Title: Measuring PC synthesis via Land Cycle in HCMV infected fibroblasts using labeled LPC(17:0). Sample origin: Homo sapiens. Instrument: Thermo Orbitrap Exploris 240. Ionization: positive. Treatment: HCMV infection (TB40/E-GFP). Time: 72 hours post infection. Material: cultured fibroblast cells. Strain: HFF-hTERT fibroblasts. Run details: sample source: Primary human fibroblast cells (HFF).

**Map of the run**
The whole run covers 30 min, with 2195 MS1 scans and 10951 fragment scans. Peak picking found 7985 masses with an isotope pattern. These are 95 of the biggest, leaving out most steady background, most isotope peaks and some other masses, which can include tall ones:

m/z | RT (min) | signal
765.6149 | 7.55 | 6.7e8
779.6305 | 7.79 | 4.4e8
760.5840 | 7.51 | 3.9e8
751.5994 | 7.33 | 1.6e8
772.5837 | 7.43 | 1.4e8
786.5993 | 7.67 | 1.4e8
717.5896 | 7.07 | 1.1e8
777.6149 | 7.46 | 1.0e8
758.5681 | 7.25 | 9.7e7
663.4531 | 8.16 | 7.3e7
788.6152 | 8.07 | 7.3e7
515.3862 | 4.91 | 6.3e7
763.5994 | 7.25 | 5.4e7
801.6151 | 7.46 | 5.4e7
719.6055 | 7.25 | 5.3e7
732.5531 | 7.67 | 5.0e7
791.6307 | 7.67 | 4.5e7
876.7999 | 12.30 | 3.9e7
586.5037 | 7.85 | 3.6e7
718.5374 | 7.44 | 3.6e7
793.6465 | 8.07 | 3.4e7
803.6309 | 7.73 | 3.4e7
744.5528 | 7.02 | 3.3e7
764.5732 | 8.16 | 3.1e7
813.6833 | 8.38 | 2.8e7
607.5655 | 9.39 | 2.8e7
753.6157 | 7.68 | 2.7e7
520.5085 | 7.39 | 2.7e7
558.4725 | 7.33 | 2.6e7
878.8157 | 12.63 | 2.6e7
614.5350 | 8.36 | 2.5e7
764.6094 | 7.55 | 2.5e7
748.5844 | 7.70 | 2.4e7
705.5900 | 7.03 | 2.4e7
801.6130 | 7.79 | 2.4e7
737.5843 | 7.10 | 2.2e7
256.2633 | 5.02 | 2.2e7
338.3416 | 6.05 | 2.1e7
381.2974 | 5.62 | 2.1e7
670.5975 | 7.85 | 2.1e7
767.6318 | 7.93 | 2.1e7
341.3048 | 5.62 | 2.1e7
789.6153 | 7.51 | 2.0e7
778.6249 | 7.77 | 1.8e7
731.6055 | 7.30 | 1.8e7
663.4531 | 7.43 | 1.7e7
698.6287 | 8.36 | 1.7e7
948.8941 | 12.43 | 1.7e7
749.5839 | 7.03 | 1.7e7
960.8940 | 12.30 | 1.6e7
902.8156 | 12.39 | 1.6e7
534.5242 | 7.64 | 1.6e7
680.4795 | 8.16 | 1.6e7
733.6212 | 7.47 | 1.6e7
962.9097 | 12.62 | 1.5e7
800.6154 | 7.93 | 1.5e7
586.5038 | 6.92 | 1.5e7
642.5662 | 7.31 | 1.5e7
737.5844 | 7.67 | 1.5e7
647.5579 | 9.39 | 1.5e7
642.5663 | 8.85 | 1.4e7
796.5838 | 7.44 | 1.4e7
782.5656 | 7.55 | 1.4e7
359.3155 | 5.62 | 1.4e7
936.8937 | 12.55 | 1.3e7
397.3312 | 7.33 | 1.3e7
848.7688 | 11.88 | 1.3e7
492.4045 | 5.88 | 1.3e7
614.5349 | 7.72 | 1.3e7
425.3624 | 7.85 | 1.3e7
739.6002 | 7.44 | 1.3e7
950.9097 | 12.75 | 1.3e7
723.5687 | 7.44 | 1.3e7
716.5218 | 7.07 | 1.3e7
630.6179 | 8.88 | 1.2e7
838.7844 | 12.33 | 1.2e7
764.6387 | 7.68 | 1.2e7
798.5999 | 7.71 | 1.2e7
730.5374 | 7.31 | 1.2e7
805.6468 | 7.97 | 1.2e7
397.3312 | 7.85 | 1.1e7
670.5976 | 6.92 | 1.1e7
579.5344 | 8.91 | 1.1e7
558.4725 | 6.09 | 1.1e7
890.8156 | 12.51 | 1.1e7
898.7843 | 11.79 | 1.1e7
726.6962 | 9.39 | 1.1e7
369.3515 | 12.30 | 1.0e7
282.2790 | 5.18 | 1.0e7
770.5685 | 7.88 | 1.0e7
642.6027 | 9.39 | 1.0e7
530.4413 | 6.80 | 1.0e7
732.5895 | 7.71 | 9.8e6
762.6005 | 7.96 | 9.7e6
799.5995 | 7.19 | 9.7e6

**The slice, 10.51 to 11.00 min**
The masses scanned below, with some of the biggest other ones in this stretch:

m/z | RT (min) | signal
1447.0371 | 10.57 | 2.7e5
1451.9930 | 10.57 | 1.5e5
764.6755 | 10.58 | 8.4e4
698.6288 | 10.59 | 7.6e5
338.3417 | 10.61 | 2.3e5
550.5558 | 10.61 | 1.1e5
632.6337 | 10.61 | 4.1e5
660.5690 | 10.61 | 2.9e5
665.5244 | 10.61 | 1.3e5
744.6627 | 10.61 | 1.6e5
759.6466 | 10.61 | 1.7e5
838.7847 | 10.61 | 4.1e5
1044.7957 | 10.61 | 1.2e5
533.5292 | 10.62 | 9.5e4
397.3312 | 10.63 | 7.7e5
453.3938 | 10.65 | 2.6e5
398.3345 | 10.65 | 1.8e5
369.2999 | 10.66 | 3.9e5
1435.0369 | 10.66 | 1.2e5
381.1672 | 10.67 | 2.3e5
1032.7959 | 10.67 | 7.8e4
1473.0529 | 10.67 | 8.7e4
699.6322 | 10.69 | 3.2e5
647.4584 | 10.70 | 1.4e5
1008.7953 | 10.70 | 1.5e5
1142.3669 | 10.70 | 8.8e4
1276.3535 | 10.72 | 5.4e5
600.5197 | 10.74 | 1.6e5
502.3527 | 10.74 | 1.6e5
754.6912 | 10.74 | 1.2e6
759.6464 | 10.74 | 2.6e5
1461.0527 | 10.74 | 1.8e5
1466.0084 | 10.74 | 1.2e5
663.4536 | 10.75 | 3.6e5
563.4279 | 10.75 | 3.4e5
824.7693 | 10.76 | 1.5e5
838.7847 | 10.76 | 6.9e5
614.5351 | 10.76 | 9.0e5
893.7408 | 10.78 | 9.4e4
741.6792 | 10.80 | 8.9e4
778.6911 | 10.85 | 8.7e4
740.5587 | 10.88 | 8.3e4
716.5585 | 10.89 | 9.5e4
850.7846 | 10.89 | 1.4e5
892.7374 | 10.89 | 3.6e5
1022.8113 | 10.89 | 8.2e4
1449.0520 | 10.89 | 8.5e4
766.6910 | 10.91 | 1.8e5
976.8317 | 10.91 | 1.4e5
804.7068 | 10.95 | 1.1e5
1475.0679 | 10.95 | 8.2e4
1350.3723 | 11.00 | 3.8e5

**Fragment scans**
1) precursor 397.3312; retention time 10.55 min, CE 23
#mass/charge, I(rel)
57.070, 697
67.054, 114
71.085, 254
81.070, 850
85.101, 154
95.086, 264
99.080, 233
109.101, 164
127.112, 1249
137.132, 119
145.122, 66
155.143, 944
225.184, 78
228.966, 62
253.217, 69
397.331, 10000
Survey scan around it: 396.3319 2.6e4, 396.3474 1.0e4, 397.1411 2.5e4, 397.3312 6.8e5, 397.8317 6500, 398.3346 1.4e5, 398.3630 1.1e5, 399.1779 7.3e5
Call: Ion formula C24H45O4+; adduct and structure open. May be an in-source fragment.
Annotated peaks: 57.070 C4H9+; 67.054 C5H7+; 71.085 C5H11+; 81.070 C6H9+; 85.101 C6H13+; 95.086 C7H11+; 99.080 C6H11O+; 109.101 C8H13+; 127.112 C8H15O+; 137.132 C10H17+; 145.122 C8H17O2+; 155.143 C10H19O+; 225.184 C14H25O2+; 253.217 C16H29O2+; 397.331 C24H45O4+ precursor

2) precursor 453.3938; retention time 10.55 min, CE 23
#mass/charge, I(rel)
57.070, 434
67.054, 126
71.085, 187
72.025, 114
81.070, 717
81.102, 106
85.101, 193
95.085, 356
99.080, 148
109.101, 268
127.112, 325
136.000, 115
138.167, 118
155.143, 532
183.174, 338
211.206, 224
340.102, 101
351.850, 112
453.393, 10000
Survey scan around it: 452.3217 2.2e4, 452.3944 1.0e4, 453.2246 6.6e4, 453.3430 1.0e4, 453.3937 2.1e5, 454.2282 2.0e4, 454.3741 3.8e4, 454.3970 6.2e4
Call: Ion formula C28H53O4+; adduct and structure open. May be an in-source fragment.
Annotated peaks: 57.070 C4H9+; 67.054 C5H7+; 71.085 C5H11+; 81.070 C6H9+; 85.101 C6H13+; 95.085 C7H11+; 99.080 C6H11O+; 109.101 C8H13+; 127.112 C8H15O+; 155.143 C10H19O+; 183.174 C12H23O+; 211.206 C14H27O+; 453.393 C28H53O4+ precursor

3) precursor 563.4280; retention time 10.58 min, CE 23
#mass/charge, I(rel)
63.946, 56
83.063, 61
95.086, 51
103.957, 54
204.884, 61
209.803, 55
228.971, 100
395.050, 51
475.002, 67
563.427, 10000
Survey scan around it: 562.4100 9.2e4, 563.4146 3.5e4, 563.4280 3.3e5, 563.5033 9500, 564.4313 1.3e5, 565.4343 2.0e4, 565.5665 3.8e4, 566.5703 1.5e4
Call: Tentative composition C32H60NaO6+. This ion alone may not settle the call.

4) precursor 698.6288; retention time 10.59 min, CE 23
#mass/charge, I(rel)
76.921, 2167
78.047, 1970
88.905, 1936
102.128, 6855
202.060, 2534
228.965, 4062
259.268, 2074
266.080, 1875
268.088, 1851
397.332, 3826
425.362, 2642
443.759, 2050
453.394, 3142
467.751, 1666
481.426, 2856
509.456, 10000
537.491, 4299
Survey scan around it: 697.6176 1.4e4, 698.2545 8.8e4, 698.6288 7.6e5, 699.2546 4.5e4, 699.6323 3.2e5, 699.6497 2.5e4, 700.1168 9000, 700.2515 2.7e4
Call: Ion formula C42H84NO6+; adduct and structure open.
Annotated peaks: 78.047 C6H6+•; 397.332 C24H45O4+; 425.362 C26H49O4+; 453.394 C28H53O4+; 481.426 C30H57O4+; 509.456 C32H61O4+

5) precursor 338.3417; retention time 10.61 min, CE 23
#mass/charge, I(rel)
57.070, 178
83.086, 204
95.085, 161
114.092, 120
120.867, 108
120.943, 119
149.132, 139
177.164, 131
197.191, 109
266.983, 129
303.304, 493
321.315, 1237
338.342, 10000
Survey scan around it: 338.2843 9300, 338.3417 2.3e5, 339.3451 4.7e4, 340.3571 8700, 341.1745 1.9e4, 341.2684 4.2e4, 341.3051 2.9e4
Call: Ion formula C22H44NO+; adduct and structure open.
Annotated peaks: 57.070 C4H9+; 83.086 C6H11+; 95.085 C7H11+; 114.092 C6H12NO+; 149.132 C11H17+; 177.164 C13H21+; 303.304 C22H39+; 321.315 C22H41O+; 338.342 C22H44NO+ precursor

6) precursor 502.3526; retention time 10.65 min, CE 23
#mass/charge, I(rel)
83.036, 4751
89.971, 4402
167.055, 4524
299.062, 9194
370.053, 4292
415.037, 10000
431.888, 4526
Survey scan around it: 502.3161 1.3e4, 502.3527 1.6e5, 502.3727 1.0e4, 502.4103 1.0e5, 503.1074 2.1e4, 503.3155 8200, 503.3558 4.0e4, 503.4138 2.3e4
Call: Likely siloxane background ion. A better scan would help confirm this.

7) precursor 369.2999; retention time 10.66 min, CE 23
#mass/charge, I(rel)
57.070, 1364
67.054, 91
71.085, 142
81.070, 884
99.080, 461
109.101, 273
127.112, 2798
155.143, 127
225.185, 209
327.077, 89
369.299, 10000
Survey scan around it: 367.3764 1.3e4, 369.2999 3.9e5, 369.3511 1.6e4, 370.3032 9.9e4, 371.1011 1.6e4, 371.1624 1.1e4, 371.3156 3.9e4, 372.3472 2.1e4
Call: Ion formula C22H41O4+; adduct and structure open. May be an in-source fragment.
Annotated peaks: 57.070 C4H9+; 71.085 C5H11+; 81.070 C6H9+; 99.080 C6H11O+; 109.101 C8H13+; 127.112 C8H15O+; 155.143 C10H19O+; 225.185 C14H25O2+; 369.299 C22H41O4+ precursor

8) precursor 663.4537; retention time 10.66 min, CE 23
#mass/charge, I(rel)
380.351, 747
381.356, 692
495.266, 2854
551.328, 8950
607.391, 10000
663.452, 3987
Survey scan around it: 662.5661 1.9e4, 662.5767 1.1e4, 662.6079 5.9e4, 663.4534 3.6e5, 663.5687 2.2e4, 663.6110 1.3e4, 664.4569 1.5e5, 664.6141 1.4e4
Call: Likely Tris(2,4-di-tert-butylphenyl)phosphate, CC(C)(C)c1ccc(OP(=O)(Oc2ccc(C(C)(C)C)cc2C(C)(C)C)Oc2ccc(C(C)(C)C)cc2C(C)(C)C)c(C(C)(C)C)c1 (C42H63O4P, [M+H]+).
Annotated peaks: 495.266 C30H40O4P+; 551.328 C34H48O4P+; 607.391 C38H56O4P+; 663.452 C42H64O4P+ precursor
Structure candidates for C42H63O4P [M+H]+, most likely first: Tris(2,4-di-tert-butylphenyl)phosphate, CC(C)(C)c1ccc(OP(=O)(Oc2ccc(C(C)(C)C)cc2C(C)(C)C)Oc2ccc(C(C)(C)C)cc2C(C)(C)C)c(C(C)(C)C)c1: 78%; not listed: 22%

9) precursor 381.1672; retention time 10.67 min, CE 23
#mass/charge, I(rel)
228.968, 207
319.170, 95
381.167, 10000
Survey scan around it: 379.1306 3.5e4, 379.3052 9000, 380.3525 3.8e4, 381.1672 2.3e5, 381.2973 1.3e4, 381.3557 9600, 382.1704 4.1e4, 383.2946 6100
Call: Tentative composition C21H26NaO5+. This ion alone may not settle the call.

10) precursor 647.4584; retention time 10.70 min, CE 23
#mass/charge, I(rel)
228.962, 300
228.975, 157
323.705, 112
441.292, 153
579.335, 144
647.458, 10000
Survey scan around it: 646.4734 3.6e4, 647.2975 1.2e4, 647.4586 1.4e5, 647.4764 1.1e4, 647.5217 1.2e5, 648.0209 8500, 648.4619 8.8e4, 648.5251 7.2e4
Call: Tentative composition C42H64O3P+. A better scan would help confirm this. The spectrum may be mixed.

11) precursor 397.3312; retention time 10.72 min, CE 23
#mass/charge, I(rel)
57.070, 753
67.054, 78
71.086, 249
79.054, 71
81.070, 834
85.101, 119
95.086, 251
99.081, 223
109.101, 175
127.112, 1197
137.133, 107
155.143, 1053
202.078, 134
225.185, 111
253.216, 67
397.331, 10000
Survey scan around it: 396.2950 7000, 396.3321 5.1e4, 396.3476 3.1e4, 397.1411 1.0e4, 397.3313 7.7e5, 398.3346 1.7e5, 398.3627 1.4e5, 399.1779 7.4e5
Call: Ion formula C24H45O4+; adduct and structure open. Class: Fatty Acyls. May be an in-source fragment.
Annotated peaks: 57.070 C4H9+; 67.054 C5H7+; 71.086 C5H11+; 79.054 C6H7+; 81.070 C6H9+; 85.101 C6H13+; 95.086 C7H11+; 99.081 C6H11O+; 109.101 C8H13+; 127.112 C8H15O+; 137.133 C10H17+; 155.143 C10H19O+; 225.185 C14H25O2+; 253.216 C16H29O2+; 397.331 C24H45O4+ precursor

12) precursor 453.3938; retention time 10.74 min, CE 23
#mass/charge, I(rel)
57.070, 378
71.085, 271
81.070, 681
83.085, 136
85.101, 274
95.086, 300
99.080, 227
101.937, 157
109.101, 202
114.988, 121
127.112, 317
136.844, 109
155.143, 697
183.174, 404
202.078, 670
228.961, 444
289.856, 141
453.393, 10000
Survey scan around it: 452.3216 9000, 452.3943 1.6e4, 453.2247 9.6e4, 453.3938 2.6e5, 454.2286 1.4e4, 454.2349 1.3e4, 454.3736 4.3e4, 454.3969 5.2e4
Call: Ion formula C28H53O4+; adduct and structure open. May be an in-source fragment.
Annotated peaks: 57.070 C4H9+; 71.085 C5H11+; 81.070 C6H9+; 83.085 C6H11+; 85.101 C6H13+; 95.086 C7H11+; 99.080 C6H11O+; 109.101 C8H13+; 127.112 C8H15O+; 155.143 C10H19O+; 183.174 C12H23O+; 453.393 C28H53O4+ precursor

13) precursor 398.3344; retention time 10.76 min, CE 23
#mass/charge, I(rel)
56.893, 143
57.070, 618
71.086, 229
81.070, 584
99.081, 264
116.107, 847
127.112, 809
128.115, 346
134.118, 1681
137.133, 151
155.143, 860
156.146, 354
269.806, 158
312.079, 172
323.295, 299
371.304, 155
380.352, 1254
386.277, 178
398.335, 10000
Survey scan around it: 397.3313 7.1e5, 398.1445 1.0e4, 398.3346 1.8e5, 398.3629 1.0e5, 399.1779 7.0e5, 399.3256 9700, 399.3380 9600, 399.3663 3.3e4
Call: Ion formula C24H45O4+; adduct and structure open. The selected precursor is its M+1 isotope peak.

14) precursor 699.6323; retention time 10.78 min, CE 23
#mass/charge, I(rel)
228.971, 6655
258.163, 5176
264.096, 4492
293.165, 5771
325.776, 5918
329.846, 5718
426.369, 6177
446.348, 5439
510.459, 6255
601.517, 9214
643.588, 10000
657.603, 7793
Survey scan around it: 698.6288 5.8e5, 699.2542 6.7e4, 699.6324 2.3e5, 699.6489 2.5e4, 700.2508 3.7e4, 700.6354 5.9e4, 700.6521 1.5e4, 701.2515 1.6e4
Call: Ion formula C42H84NO6+; adduct and structure open. The selected precursor is its M+1 isotope peak.

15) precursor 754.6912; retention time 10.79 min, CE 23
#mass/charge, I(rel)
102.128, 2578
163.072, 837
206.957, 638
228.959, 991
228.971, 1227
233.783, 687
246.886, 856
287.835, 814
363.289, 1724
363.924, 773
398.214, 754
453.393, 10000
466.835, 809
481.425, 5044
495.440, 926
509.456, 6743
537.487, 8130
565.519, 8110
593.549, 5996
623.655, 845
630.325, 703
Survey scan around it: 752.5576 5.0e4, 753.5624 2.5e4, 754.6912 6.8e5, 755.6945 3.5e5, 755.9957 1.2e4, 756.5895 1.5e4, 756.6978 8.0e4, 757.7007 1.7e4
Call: Ion formula C46H92NO6+; adduct and structure open. Class: Glycerolipids.
Annotated peaks: 363.289 C23H39O3+; 453.393 C28H53O4+; 481.425 C30H57O4+; 495.440 C31H59O4+; 509.456 C32H61O4+; 537.487 C34H65O4+; 565.519 C36H69O4+; 593.549 C38H73O4+

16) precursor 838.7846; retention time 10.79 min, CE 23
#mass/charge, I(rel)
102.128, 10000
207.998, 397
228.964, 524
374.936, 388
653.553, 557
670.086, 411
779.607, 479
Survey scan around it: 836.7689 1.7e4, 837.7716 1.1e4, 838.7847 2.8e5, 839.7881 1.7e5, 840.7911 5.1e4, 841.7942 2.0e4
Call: Tentative composition C52H104NO6+. A better scan would help confirm this.

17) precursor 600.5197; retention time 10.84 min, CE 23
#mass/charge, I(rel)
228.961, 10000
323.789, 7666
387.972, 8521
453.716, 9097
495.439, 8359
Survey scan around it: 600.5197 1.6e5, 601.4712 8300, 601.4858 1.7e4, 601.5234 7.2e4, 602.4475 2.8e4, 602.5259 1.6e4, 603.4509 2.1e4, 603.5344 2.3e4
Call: Tentative composition C35H70NO6+. Much of the strong signal is not assigned to this ion.

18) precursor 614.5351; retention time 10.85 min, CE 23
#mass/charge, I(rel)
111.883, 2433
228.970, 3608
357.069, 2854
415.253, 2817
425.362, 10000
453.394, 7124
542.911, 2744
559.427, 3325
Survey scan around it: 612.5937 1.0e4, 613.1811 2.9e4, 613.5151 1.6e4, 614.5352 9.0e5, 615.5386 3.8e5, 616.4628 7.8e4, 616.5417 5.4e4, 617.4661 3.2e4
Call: Tentative composition C36H72NO6+.

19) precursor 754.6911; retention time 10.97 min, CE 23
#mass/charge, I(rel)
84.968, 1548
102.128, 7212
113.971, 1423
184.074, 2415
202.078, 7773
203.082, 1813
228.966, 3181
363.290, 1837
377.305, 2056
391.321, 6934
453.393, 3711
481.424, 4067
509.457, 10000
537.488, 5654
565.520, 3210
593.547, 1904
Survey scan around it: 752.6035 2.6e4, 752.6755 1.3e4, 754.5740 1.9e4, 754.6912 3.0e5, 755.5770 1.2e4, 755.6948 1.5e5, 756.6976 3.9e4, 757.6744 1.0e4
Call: Ion formula C46H92NO6+; adduct and structure open. Class: Glycerolipids.
Annotated peaks: 363.290 C23H39O3+; 377.305 C24H41O3+; 391.321 C25H43O3+; 453.393 C28H53O4+; 481.424 C30H57O4+; 509.457 C32H61O4+; 537.488 C34H65O4+; 565.520 C36H69O4+

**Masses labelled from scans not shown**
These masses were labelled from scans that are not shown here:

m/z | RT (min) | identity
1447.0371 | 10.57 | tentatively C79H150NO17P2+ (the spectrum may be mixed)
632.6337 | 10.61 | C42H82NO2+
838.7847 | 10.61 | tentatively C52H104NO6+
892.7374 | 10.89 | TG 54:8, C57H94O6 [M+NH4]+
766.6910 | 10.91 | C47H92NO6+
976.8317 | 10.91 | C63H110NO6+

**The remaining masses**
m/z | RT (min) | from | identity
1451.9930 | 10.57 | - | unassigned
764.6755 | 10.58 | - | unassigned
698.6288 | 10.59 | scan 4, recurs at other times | C42H84NO6+ (perhaps background, or a peak's tail)
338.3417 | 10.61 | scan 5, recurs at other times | C22H44NO+ (perhaps background, or a peak's tail)
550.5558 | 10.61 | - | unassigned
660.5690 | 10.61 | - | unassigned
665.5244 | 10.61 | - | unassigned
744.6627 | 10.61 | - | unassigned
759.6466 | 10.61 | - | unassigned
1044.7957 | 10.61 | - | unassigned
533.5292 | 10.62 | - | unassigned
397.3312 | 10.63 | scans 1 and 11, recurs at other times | C24H45O4+ (perhaps background, or a peak's tail)
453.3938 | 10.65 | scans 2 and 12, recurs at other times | C28H53O4+ (perhaps background, or a peak's tail)
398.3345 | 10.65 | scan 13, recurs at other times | perhaps an isotope peak of C24H45O4+ (perhaps background, or a peak's tail)
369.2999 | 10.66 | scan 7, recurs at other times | C22H41O4+ (perhaps background, or a peak's tail)
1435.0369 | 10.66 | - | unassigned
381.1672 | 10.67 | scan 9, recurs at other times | tentatively C21H26NaO5+ (perhaps background, or a peak's tail)
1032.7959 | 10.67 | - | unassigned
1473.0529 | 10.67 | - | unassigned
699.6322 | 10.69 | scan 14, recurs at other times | perhaps an isotope peak of C42H84NO6+ (perhaps background, or a peak's tail)
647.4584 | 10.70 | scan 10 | tentatively C42H64O3P+ (the spectrum may be mixed)
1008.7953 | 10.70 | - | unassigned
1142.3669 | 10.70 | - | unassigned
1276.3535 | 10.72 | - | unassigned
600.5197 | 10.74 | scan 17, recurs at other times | tentatively C35H70NO6+ (the spectrum may be mixed) (perhaps background, or a peak's tail)
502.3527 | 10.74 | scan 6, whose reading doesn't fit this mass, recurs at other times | unassigned (perhaps background, or a peak's tail)
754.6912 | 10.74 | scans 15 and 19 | C46H92NO6+
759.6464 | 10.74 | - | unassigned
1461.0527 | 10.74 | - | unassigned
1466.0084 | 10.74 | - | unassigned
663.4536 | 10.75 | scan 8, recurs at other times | likely Tris(2,4-di-tert-butylphenyl)phosphate, C42H63O4P [M+H]+, usually a lab contaminant (perhaps background, or a peak's tail)
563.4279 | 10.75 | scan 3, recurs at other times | tentatively C32H60NaO6+ (perhaps background, or a peak's tail)
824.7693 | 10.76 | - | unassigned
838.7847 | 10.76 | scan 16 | tentatively C52H104NO6+
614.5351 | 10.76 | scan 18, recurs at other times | tentatively C36H72NO6+ (perhaps background, or a peak's tail)
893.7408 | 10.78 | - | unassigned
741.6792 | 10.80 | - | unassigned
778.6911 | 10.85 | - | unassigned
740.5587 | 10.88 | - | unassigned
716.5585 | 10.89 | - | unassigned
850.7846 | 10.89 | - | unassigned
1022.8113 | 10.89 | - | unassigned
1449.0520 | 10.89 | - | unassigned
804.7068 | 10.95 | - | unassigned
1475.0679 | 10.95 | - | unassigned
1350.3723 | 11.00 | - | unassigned